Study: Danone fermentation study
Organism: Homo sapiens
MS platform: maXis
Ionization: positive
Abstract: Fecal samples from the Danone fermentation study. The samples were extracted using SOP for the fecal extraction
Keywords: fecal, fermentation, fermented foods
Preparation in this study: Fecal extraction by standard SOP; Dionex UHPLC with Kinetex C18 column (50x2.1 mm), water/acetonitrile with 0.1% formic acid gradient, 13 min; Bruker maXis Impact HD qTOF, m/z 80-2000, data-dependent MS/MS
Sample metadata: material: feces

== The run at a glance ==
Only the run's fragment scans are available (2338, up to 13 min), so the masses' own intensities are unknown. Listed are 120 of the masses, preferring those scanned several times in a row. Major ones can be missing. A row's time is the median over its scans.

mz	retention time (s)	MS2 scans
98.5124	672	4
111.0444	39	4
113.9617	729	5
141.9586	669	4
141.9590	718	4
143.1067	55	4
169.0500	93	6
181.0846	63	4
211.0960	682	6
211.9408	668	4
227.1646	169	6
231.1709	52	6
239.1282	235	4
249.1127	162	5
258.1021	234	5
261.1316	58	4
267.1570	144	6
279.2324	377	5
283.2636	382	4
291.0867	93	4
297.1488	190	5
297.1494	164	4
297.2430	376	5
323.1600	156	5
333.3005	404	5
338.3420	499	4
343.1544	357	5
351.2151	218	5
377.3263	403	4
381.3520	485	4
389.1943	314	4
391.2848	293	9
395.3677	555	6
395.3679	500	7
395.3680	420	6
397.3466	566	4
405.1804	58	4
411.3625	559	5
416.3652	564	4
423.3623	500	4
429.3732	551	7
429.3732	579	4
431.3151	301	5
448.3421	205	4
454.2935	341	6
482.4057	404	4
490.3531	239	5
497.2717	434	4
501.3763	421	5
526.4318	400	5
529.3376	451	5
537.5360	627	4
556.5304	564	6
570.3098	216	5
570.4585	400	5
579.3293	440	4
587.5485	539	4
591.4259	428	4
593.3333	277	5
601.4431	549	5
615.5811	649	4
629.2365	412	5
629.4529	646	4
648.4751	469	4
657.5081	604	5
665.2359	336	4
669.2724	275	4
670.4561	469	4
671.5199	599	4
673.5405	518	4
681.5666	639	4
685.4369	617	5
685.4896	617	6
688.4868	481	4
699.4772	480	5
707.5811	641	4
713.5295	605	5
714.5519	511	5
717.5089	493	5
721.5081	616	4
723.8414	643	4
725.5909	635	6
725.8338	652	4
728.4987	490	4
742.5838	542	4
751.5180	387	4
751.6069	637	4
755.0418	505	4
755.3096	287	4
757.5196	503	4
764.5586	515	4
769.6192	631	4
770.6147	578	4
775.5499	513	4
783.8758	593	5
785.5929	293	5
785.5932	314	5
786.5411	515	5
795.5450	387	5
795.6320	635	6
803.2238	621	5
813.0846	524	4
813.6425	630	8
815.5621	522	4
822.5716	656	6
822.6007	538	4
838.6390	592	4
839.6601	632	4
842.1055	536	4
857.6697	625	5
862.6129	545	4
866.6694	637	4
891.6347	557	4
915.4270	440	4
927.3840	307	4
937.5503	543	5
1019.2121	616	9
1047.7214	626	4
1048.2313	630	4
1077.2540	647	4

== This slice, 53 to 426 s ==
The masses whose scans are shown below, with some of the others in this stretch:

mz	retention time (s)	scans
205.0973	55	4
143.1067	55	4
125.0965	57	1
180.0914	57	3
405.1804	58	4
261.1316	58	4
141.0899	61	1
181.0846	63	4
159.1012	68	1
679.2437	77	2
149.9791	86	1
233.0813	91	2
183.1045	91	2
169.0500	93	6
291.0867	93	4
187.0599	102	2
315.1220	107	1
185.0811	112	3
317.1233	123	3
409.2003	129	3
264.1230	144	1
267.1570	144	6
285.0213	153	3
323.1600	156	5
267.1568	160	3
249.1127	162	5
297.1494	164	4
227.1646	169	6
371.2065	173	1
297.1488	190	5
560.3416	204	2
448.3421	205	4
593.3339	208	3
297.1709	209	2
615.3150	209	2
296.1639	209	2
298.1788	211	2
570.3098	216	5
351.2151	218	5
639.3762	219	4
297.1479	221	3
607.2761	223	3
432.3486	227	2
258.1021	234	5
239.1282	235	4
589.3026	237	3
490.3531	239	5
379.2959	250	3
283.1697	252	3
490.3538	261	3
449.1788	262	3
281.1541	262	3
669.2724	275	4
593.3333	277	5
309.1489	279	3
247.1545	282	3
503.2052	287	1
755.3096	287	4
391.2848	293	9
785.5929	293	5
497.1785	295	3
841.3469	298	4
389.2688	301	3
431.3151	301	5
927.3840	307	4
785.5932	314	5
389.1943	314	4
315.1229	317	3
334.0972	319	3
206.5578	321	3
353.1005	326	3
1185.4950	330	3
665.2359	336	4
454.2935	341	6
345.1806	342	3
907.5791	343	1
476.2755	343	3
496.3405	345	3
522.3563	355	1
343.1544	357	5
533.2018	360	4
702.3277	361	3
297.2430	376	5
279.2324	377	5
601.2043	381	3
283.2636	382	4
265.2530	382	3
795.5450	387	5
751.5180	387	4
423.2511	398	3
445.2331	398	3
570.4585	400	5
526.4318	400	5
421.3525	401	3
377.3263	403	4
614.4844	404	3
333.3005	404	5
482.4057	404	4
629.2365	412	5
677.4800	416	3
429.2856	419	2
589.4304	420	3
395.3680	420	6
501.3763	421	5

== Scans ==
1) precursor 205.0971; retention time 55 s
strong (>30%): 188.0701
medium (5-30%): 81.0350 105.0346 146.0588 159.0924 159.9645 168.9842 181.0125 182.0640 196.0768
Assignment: Likely formula C11H12N2O2 ([M+H]+, ion C11H13N2O2+). Estimated probability 0.92.
Annotated peaks:
  188.0701 C11H10NO2+ (NH3 lost)
  159.0924 C10H11N2+ (CH2O2 lost)
  105.0346 C7H5O+
Structure candidates for C11H12N2O2 [M+H]+, most likely first:
  Tryptophan, NC(Cc1c[nH]c2ccccc12)C(=O)O (26%)
  2-(1H-indol-3-ylmethylamino)acetic acid, O=C(O)CNCc1c[nH]c2ccccc12 (6%)
  something else (68%)

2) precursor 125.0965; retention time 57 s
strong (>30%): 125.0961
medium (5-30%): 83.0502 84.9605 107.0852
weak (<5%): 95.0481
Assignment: Best ion formula, uncertain: C8H13O+.

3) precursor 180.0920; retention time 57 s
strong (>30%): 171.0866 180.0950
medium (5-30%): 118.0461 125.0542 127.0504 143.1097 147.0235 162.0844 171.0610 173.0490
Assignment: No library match. No formula scored well.

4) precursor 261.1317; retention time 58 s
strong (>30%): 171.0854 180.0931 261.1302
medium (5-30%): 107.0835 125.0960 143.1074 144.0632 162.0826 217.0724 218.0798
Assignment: Best ion formula, uncertain: C10H22NaO6+. Another ion of the same compound would help confirm this.

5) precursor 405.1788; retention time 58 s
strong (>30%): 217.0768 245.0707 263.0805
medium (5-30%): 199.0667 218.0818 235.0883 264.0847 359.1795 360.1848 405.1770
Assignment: Best ion formula, uncertain: C22H26N2NaO4+. This scan alone may not settle the call.

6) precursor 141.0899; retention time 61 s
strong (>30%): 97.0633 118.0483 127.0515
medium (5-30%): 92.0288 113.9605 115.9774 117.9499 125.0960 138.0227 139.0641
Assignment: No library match. No formula scored well. Small ions: 125.0960 C8H13O+.

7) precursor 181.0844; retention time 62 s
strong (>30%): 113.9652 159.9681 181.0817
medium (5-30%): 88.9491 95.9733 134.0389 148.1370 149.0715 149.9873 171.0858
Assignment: Likely inorganic or metal-containing ion. This scan alone may not settle the call. Estimated probability 0.66.

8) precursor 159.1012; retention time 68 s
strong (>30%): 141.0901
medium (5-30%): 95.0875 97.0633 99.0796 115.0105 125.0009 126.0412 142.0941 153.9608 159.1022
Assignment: The ion is C8H15O3+. This scan alone may not settle the call.

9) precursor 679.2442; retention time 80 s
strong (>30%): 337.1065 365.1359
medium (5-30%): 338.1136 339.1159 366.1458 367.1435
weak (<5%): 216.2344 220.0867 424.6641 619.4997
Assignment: Best ion formula, uncertain: C35H35N8O5S+. This scan alone may not settle the call. Estimated probability 0.73.
Annotated peaks:
  338.1136 C18H16N3O4+
  337.1065 C20H17O5+
Structure candidates for C35H34N8O5S [M+H]+, most likely first:
  [C-]#[N+]C(=Cc1cc2c(s1)-c1ccc(N(C)CCOC(=O)NCc3ccc(COc4nc(N)nc5nc[nH]c45)cc3)cc1C2(C)C)C(=O)OC (19%)
  COC(=O)C(C#N)=Cc1cc2c(s1)-c1ccc(N(C)CCOC(=O)NCc3ccc(COc4nc(N)nc5nc[nH]c45)cc3)cc1C2(C)C (11%)
  something else (70%)

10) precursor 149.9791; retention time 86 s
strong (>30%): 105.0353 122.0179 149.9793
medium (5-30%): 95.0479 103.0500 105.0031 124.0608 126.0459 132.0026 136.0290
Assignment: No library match. No formula scored well.

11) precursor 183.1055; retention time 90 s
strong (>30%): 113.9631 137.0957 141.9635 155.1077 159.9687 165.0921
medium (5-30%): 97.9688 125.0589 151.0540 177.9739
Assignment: Likely inorganic or metal-containing ion. This scan alone may not settle the call. Estimated probability 0.75.

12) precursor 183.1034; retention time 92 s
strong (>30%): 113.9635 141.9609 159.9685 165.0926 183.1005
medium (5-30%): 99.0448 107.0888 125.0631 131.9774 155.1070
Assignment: Likely inorganic or metal-containing ion. This scan alone may not settle the call. Estimated probability 0.78.

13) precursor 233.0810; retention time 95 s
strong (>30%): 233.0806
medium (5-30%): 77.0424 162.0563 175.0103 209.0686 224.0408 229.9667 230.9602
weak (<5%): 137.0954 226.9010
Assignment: Best ion formula, uncertain: C13H13O4+. This scan alone may not settle the call.

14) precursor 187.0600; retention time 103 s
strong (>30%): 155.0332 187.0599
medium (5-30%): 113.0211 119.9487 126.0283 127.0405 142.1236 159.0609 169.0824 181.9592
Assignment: Likely formula C8H10O5 ([M+H]+, ion C8H11O5+). Estimated probability 0.80.
Annotated peaks:
  187.0599 C8H11O5+ precursor
  155.0332 C7H7O4+ (CH4O lost)

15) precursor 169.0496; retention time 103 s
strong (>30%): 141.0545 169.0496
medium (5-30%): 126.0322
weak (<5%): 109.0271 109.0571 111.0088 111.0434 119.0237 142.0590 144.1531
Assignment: Likely formula C8H8O4 ([M+H]+, ion C8H9O4+). This scan alone may not settle the call. Estimated probability 0.89.
Annotated peaks:
  169.0496 C8H9O4+ precursor
  141.0545 C7H9O3+ (CO lost)
  126.0322 C6H6O3+•
Structure candidates for C8H8O4 [M+H]+, most likely first:
  2,6-Dimethoxyquinone, COC1=CC(=O)C=C(OC)C1=O (31%)
  something else (69%)

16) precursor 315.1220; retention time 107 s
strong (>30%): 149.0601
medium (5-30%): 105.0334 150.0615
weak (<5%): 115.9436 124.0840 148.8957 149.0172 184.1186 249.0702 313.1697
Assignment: [M+H]+ of C18H18O5; best candidate, uncertain: Diethylene glycol dibenzoate, O=C(OCCOCCOC(=O)c1ccccc1)c1ccccc1. Estimated probability 0.62.
Annotated peaks:
  149.0601 C9H9O2+
  105.0334 C7H5O+
Structure candidates for C18H18O5 [M+H]+, most likely first:
  Diethylene glycol dibenzoate, O=C(OCCOCCOC(=O)c1ccccc1)c1ccccc1 (62%)
  something else (38%)

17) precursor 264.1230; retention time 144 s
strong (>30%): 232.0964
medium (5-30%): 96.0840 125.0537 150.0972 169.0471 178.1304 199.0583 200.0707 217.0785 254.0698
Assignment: The ion is C14H18NO4+. Estimated probability 0.96.
Annotated peaks:
  232.0964 C13H14NO3+ (CH4O lost)
  200.0707 C12H10NO2+

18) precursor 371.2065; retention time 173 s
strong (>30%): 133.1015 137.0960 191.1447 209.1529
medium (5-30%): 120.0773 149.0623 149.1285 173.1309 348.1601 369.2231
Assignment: The ion is C19H31O7+. Estimated probability 0.94.
Annotated peaks:
  209.1529 C13H21O2+
  137.0960 C9H13O+
  133.1015 C10H13+

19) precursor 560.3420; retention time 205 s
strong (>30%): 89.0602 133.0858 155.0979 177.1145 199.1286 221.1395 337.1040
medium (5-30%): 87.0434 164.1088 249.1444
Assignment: Best ion formula, uncertain: C28H50NO10+. This scan alone may not settle the call.

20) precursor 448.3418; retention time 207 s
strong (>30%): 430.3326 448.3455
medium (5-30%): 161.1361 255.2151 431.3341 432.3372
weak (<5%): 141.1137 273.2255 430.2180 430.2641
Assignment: The ion is C27H46NO4+. Estimated probability 0.98. Class: Steroids and steroid derivatives. This scan alone may not settle the call.
Annotated peaks:
  448.3455 C27H46NO4+ precursor
  430.3326 C27H44NO3+ (H2O lost)

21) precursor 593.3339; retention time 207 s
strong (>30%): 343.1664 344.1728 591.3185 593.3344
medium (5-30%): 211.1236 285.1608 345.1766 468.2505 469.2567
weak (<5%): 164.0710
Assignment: Likely formula C33H44N4O6 ([M+H]+, ion C33H45N4O6+). Estimated probability 0.86. Class: Tetrapyrroles and derivatives.
Annotated peaks:
  593.3344 C33H45N4O6+ precursor
  468.2505 C26H34N3O5+
  344.1728 C19H24N2O4+•
  343.1664 C19H23N2O4+
  285.1608 C17H21N2O2+
  211.1236 C14H15N2+
  164.0710 C9H10NO2+
Structure candidates for C33H44N4O6 [M+H]+, most likely first:
  CCC1=C(C)C(=O)NC1CC1=NC(=Cc2[nH]c(CC3NC(=O)C(CC)C3C)c(C)c2CCC(=O)O)C(CCC(=O)O)=C1C (in silico) (12%)
  CCC=C(C)C(Cc1[nH]c(C=C2N=C(CC3NC(=O)C(C)=C3CC)C(C)=C2CCC(=O)O)c(CCC(=O)O)c1C)NC=O (4%)
  something else (84%)

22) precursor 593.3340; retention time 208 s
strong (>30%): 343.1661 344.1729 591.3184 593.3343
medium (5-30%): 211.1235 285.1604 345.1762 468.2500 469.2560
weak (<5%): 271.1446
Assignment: Likely formula C33H44N4O6 ([M+H]+, ion C33H45N4O6+). Estimated probability 0.86. Class: Tetrapyrroles and derivatives.
Annotated peaks:
  593.3343 C33H45N4O6+ precursor
  469.2560 C26H35N3O5+•
  468.2500 C26H34N3O5+
  344.1729 C19H24N2O4+•
  343.1661 C19H23N2O4+
  285.1604 C17H21N2O2+
  271.1446 C16H19N2O2+
  211.1235 C14H15N2+
Structure candidates for C33H44N4O6 [M+H]+, most likely first:
  CCC1=C(C)C(=O)NC1CC1=NC(=Cc2[nH]c(CC3NC(=O)C(CC)C3C)c(C)c2CCC(=O)O)C(CCC(=O)O)=C1C (in silico) (12%)
  CCC=C(C)C(Cc1[nH]c(C=C2N=C(CC3NC(=O)C(C)=C3CC)C(C)=C2CCC(=O)O)c(CCC(=O)O)c1C)NC=O (4%)
  something else (84%)

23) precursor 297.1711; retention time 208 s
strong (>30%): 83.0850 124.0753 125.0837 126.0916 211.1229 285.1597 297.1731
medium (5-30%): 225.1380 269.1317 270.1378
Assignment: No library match. No formula scored well. Small ions: 126.0916 C7H12NO+, 124.0753 C7H10NO+.

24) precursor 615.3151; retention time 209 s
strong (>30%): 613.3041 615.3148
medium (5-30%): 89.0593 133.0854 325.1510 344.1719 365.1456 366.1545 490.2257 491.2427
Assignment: Comes out with scan 21, and the two masses fit one molecule, C33H44N4O6, as [M+H]+ there and [M+Na]+ here. That would make the ion C33H44N4NaO6+.
Annotated peaks:
  615.3148 C33H44N4NaO6+ precursor
  491.2427 C30H35O6+
  365.1456 C16H21N4O6+
  344.1719 C17H25N2NaO4+•
  325.1510 C14H21N4O5+
Structure candidates for C33H44N4O6 [M+Na]+, most likely first:
  Urobilinogen, CCC1=C(C)C(Cc2[nH]c(Cc3[nH]c(CC4NC(=O)C(C)=C4CC)c(C)c3CCC(=O)O)c(CCC(=O)O)c2C)NC1=O (46%)
  something else (54%)

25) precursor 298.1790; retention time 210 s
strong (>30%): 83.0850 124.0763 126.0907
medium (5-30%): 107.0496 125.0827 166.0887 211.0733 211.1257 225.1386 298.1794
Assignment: Best ion formula, uncertain: C19H24NO2+. This scan alone may not settle the call. Estimated probability 0.70.
Annotated peaks:
  298.1794 C19H24NO2+ precursor
  126.0907 C7H12NO+
  124.0763 C7H10NO+
  107.0496 C7H7O+
  83.0850 C6H11+

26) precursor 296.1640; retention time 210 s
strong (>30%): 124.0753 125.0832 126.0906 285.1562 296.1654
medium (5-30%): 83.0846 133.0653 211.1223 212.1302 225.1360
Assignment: Best ion formula, uncertain: C19H22NO2+. This scan alone may not settle the call. Estimated probability 0.77.
Annotated peaks:
  296.1654 C19H22NO2+ precursor
  133.0653 C9H9O+
  126.0906 C7H12NO+
  124.0753 C7H10NO+
  83.0846 C6H11+

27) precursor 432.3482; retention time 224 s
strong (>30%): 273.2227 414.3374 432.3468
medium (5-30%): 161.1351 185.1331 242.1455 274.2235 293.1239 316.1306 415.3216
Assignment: The ion is C27H46NO3+.

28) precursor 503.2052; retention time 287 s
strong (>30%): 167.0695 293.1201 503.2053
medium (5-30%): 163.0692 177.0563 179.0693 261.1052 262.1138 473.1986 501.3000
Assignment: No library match. No formula scored well.

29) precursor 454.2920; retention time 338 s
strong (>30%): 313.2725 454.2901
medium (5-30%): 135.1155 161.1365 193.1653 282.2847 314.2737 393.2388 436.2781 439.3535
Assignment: Fragments are those of a lysophosphatidylethanolamine. Mass fits LPE 16:0, C21H44NO7P, as [M+H]+.

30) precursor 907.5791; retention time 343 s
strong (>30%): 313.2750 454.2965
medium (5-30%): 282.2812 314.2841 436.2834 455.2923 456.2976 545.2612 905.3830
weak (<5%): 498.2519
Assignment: Appears at about the same time as scan 29, and together they fit one molecule, C21H44NO7P, as [M+H]+ there and [2M+H]+ here. That would make the ion C42H89N2O14P2+.
Annotated peaks:
  545.2612 C18H47N2O12P2+
  454.2965 C28H40NO4+
  436.2834 C21H43NO6P+
  314.2841 C22H36N+
  313.2750 C19H37O3+

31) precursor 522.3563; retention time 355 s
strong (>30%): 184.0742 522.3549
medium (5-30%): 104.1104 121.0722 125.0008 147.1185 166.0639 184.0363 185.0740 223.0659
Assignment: The ion is C26H53NO7P+. Estimated probability 0.99.
Annotated peaks:
  522.3549 C26H53NO7P+ precursor
  184.0742 C5H15NO4P+
  184.0363 C4H11NO5P+
  166.0639 C5H13NO3P+
  125.0008 C2H6O4P+

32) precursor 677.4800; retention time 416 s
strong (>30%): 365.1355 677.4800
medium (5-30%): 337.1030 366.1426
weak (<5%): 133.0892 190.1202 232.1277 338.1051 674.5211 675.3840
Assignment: Best ion formula, uncertain: C34H70NaO11+. Another ion of the same compound would help confirm this.

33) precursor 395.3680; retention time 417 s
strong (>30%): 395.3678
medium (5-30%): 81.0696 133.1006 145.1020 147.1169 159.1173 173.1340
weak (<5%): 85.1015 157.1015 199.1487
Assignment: Best ion formula, uncertain: C29H47+. Estimated probability 0.88. Class: Steroids and steroid derivatives.
Annotated peaks:
  395.3678 C29H47+ precursor
  199.1487 C15H19+
  159.1173 C12H15+
  157.1015 C12H13+
  147.1169 C11H15+
  145.1020 C11H13+
  133.1006 C10H13+
  85.1015 C6H13+
  81.0696 C6H9+
Structure candidates, most likely first:
  Ikshusterol, CCC(CCC(C)C1CCC2C3C(O)C=C4CC(O)CCC4(C)C3CCC12C)C(C)C as [M+H-2H2O]+ (19%)
  Stigmast-4-ene-3,6-diol, CCC(CCC(C)C1CCC2C3CC(O)C4=CC(O)CCC4(C)C3CCC12C)C(C)C as [M+H-2H2O]+ (4%)
  CCC(CCC(C)C1CCC2C3C=CC4=CC=CCC4(C)C3CCC12C)C(C)C as [M+H]+ (4%)
  something else (73%)

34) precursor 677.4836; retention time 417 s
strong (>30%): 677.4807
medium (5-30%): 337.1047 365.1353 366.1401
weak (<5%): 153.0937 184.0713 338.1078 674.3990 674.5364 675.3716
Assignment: Best ion formula, uncertain: C34H70NaO11+. Another ion of the same compound would help confirm this.

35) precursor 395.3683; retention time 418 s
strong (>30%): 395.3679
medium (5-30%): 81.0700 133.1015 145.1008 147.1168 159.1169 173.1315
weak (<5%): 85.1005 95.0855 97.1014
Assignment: Best ion formula, uncertain: C29H47+. Estimated probability 0.88.
Annotated peaks:
  395.3679 C29H47+ precursor
  159.1169 C12H15+
  147.1168 C11H15+
  145.1008 C11H13+
  133.1015 C10H13+
  97.1014 C7H13+
  95.0855 C7H11+
  85.1005 C6H13+
  81.0700 C6H9+
Structure candidates, most likely first:
  Ikshusterol, CCC(CCC(C)C1CCC2C3C(O)C=C4CC(O)CCC4(C)C3CCC12C)C(C)C as [M+H-2H2O]+ (19%)
  Stigmast-4-ene-3,6-diol, CCC(CCC(C)C1CCC2C3CC(O)C4=CC(O)CCC4(C)C3CCC12C)C(C)C as [M+H-2H2O]+ (4%)
  CCC(CCC(C)C1CCC2C3C=CC4=CC=CCC4(C)C3CCC12C)C(C)C as [M+H]+ (4%)
  something else (73%)

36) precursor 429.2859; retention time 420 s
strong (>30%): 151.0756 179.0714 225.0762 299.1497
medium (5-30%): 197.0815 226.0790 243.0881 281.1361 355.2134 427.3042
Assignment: Likely formula C23H40O7 ([M+H]+, ion C23H41O7+). This scan alone may not settle the call. Estimated probability 0.82.
Annotated peaks:
  299.1497 C15H23O6+
  225.0762 C11H13O5+
  197.0815 C10H13O4+
  151.0756 C9H11O2+

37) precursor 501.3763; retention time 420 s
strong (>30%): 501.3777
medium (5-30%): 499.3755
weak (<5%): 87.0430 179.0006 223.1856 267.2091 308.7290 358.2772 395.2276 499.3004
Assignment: Best ion formula, uncertain: C26H54NaO7+. Another ion of the same compound would help confirm this.

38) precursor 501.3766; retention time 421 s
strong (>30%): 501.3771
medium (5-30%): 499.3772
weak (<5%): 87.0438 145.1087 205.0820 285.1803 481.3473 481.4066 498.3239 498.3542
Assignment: Best ion formula, uncertain: C26H54NaO7+. Another ion of the same compound would help confirm this.

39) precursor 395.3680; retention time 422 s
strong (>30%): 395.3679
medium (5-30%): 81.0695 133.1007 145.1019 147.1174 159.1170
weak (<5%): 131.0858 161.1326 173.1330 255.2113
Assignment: Best ion formula, uncertain: C29H47+. Estimated probability 0.88. Class: Steroids and steroid derivatives.
Annotated peaks:
  395.3679 C29H47+ precursor
  255.2113 C19H27+
  173.1330 C13H17+
  161.1326 C12H17+
  159.1170 C12H15+
  147.1174 C11H15+
  145.1019 C11H13+
  133.1007 C10H13+
  131.0858 C10H11+
  81.0695 C6H9+
Structure candidates, most likely first:
  Ikshusterol, CCC(CCC(C)C1CCC2C3C(O)C=C4CC(O)CCC4(C)C3CCC12C)C(C)C as [M+H-2H2O]+ (19%)
  Stigmast-4-ene-3,6-diol, CCC(CCC(C)C1CCC2C3CC(O)C4=CC(O)CCC4(C)C3CCC12C)C(C)C as [M+H-2H2O]+ (4%)
  CCC(CCC(C)C1CCC2C3C=CC4=CC=CCC4(C)C3CCC12C)C(C)C as [M+H]+ (4%)
  something else (73%)

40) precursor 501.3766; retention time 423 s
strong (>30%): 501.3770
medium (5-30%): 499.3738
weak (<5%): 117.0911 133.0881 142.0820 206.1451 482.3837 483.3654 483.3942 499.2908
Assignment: Best ion formula, uncertain: C26H54NaO7+. Another ion of the same compound would help confirm this.

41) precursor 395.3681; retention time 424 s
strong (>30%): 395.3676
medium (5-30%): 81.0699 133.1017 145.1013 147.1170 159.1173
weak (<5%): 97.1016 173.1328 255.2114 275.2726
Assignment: Best ion formula, uncertain: C29H47+. Estimated probability 0.88. Class: Steroids and steroid derivatives.
Annotated peaks:
  395.3676 C29H47+ precursor
  255.2114 C19H27+
  173.1328 C13H17+
  159.1173 C12H15+
  147.1170 C11H15+
  145.1013 C11H13+
  133.1017 C10H13+
  97.1016 C7H13+
  81.0699 C6H9+
Structure candidates, most likely first:
  Ikshusterol, CCC(CCC(C)C1CCC2C3C(O)C=C4CC(O)CCC4(C)C3CCC12C)C(C)C as [M+H-2H2O]+ (19%)
  Stigmast-4-ene-3,6-diol, CCC(CCC(C)C1CCC2C3CC(O)C4=CC(O)CCC4(C)C3CCC12C)C(C)C as [M+H-2H2O]+ (4%)
  CCC(CCC(C)C1CCC2C3C=CC4=CC=CCC4(C)C3CCC12C)C(C)C as [M+H]+ (4%)
  something else (73%)

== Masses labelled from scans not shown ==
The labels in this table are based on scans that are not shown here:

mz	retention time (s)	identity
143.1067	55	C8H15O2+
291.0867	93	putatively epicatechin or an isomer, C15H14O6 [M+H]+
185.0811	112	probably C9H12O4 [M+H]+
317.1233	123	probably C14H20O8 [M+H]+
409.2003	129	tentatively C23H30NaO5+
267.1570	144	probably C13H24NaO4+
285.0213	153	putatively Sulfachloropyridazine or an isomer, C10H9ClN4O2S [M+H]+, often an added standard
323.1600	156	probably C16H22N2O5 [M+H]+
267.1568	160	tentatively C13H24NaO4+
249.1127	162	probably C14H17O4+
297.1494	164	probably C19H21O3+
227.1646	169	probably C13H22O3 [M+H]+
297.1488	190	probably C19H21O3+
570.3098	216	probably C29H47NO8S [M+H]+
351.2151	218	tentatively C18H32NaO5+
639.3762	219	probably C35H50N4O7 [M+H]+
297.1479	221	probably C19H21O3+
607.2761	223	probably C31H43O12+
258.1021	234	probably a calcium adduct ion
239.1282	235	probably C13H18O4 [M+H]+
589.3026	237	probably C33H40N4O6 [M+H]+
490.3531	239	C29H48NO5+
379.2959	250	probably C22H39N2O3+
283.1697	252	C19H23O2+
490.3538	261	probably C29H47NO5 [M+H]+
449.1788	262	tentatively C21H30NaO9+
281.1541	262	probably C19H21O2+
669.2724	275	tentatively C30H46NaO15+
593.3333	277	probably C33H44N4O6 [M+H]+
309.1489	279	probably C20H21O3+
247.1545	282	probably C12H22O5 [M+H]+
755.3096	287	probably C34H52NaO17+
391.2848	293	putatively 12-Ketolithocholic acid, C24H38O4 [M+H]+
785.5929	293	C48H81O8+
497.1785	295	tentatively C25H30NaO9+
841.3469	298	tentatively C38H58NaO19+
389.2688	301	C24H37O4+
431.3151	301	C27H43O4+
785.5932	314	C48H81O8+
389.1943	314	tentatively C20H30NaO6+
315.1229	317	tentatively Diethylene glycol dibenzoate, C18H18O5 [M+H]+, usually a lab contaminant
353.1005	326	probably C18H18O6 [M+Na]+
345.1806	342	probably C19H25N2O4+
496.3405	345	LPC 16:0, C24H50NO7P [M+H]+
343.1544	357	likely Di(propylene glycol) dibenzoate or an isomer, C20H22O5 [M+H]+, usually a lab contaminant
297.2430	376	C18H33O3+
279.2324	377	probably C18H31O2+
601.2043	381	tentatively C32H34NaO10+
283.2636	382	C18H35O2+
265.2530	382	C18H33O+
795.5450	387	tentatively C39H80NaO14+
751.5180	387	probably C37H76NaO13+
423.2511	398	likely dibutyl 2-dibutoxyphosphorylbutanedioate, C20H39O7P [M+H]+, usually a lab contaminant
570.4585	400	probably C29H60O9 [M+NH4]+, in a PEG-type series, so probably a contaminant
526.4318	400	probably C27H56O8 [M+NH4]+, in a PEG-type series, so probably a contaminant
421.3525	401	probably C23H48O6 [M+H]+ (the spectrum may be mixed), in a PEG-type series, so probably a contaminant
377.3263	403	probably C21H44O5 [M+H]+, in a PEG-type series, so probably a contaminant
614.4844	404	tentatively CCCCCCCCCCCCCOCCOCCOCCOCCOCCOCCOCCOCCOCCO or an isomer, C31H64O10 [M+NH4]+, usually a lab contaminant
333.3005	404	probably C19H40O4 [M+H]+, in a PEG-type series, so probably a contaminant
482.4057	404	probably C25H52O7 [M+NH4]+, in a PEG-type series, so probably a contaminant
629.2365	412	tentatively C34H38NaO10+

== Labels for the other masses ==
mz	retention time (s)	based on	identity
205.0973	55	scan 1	probably C11H12N2O2 [M+H]+
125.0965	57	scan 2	tentatively C8H13O+
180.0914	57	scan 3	unknown
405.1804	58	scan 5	tentatively C22H26N2NaO4+
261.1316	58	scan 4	tentatively C10H22NaO6+
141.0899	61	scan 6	unknown
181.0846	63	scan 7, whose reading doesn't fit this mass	unknown
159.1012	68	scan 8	probably C8H15O3+
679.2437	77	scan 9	tentatively C35H35N8O5S+
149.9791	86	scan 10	unknown
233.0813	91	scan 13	tentatively C13H13O4+
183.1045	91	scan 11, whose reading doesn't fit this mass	unknown
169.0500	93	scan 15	probably C8H8O4 [M+H]+
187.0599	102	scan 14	probably C8H10O5 [M+H]+
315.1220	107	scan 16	tentatively Diethylene glycol dibenzoate, C18H18O5 [M+H]+, usually a lab contaminant
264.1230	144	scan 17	C14H18NO4+
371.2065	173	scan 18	C19H31O7+
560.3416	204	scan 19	tentatively C28H50NO10+, in a PEG-type series, so probably a contaminant
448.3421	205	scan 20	probably C27H46NO4+
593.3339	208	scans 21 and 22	probably C33H44N4O6 [M+H]+
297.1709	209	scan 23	unknown
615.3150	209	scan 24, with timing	probably [M+Na]+ of the molecule that gives 593.3339 (C33H44N4O6)
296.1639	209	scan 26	tentatively C19H22NO2+
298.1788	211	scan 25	tentatively C19H24NO2+
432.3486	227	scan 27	probably C27H46NO3+
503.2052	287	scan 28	unknown
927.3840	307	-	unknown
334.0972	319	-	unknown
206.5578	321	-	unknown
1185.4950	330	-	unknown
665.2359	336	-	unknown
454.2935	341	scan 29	LPE 16:0, C21H44NO7P [M+H]+
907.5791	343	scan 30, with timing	probably [2M+H]+ of the molecule that gives 454.2935 (LPE 16:0)
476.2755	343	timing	probably [M+Na]+ of the molecule that gives 454.2935 (LPE 16:0)
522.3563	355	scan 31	C26H53NO7P+
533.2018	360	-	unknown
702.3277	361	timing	probably [2M+NH4]+ of the molecule that gives 343.1544 (likely Di(propylene glycol) dibenzoate or an isomer), usually a lab contaminant
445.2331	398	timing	probably [M+Na]+ of the molecule that gives 423.2511 (likely dibutyl 2-dibutoxyphosphorylbutanedioate), usually a lab contaminant
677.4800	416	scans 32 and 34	tentatively C34H70NaO11+
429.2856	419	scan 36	probably C23H40O7 [M+H]+
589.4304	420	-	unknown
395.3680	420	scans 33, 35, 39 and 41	tentatively C29H47+
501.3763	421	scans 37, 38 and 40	tentatively C26H54NaO7+

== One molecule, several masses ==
- At 208 s, 2 masses probably come from one molecule, C33H44N4O6: 593.3339 [M+H]+ and 615.3150 [M+Na]+.
- At 341 s, 3 masses probably come from one molecule, LPE 16:0 (C21H44NO7P): 454.2935 [M+H]+, 476.2755 [M+Na]+ and 907.5791 [2M+H]+.
- At 357 s, 2 masses probably come from one molecule, likely Di(propylene glycol) dibenzoate or an isomer (C20H22O5), usually a lab contaminant: 343.1544 [M+H]+ and 702.3277 [2M+NH4]+.
- At 398 s, 2 masses probably come from one molecule, likely dibutyl 2-dibutoxyphosphorylbutanedioate (C20H39O7P), usually a lab contaminant: 423.2511 [M+H]+ and 445.2331 [M+Na]+.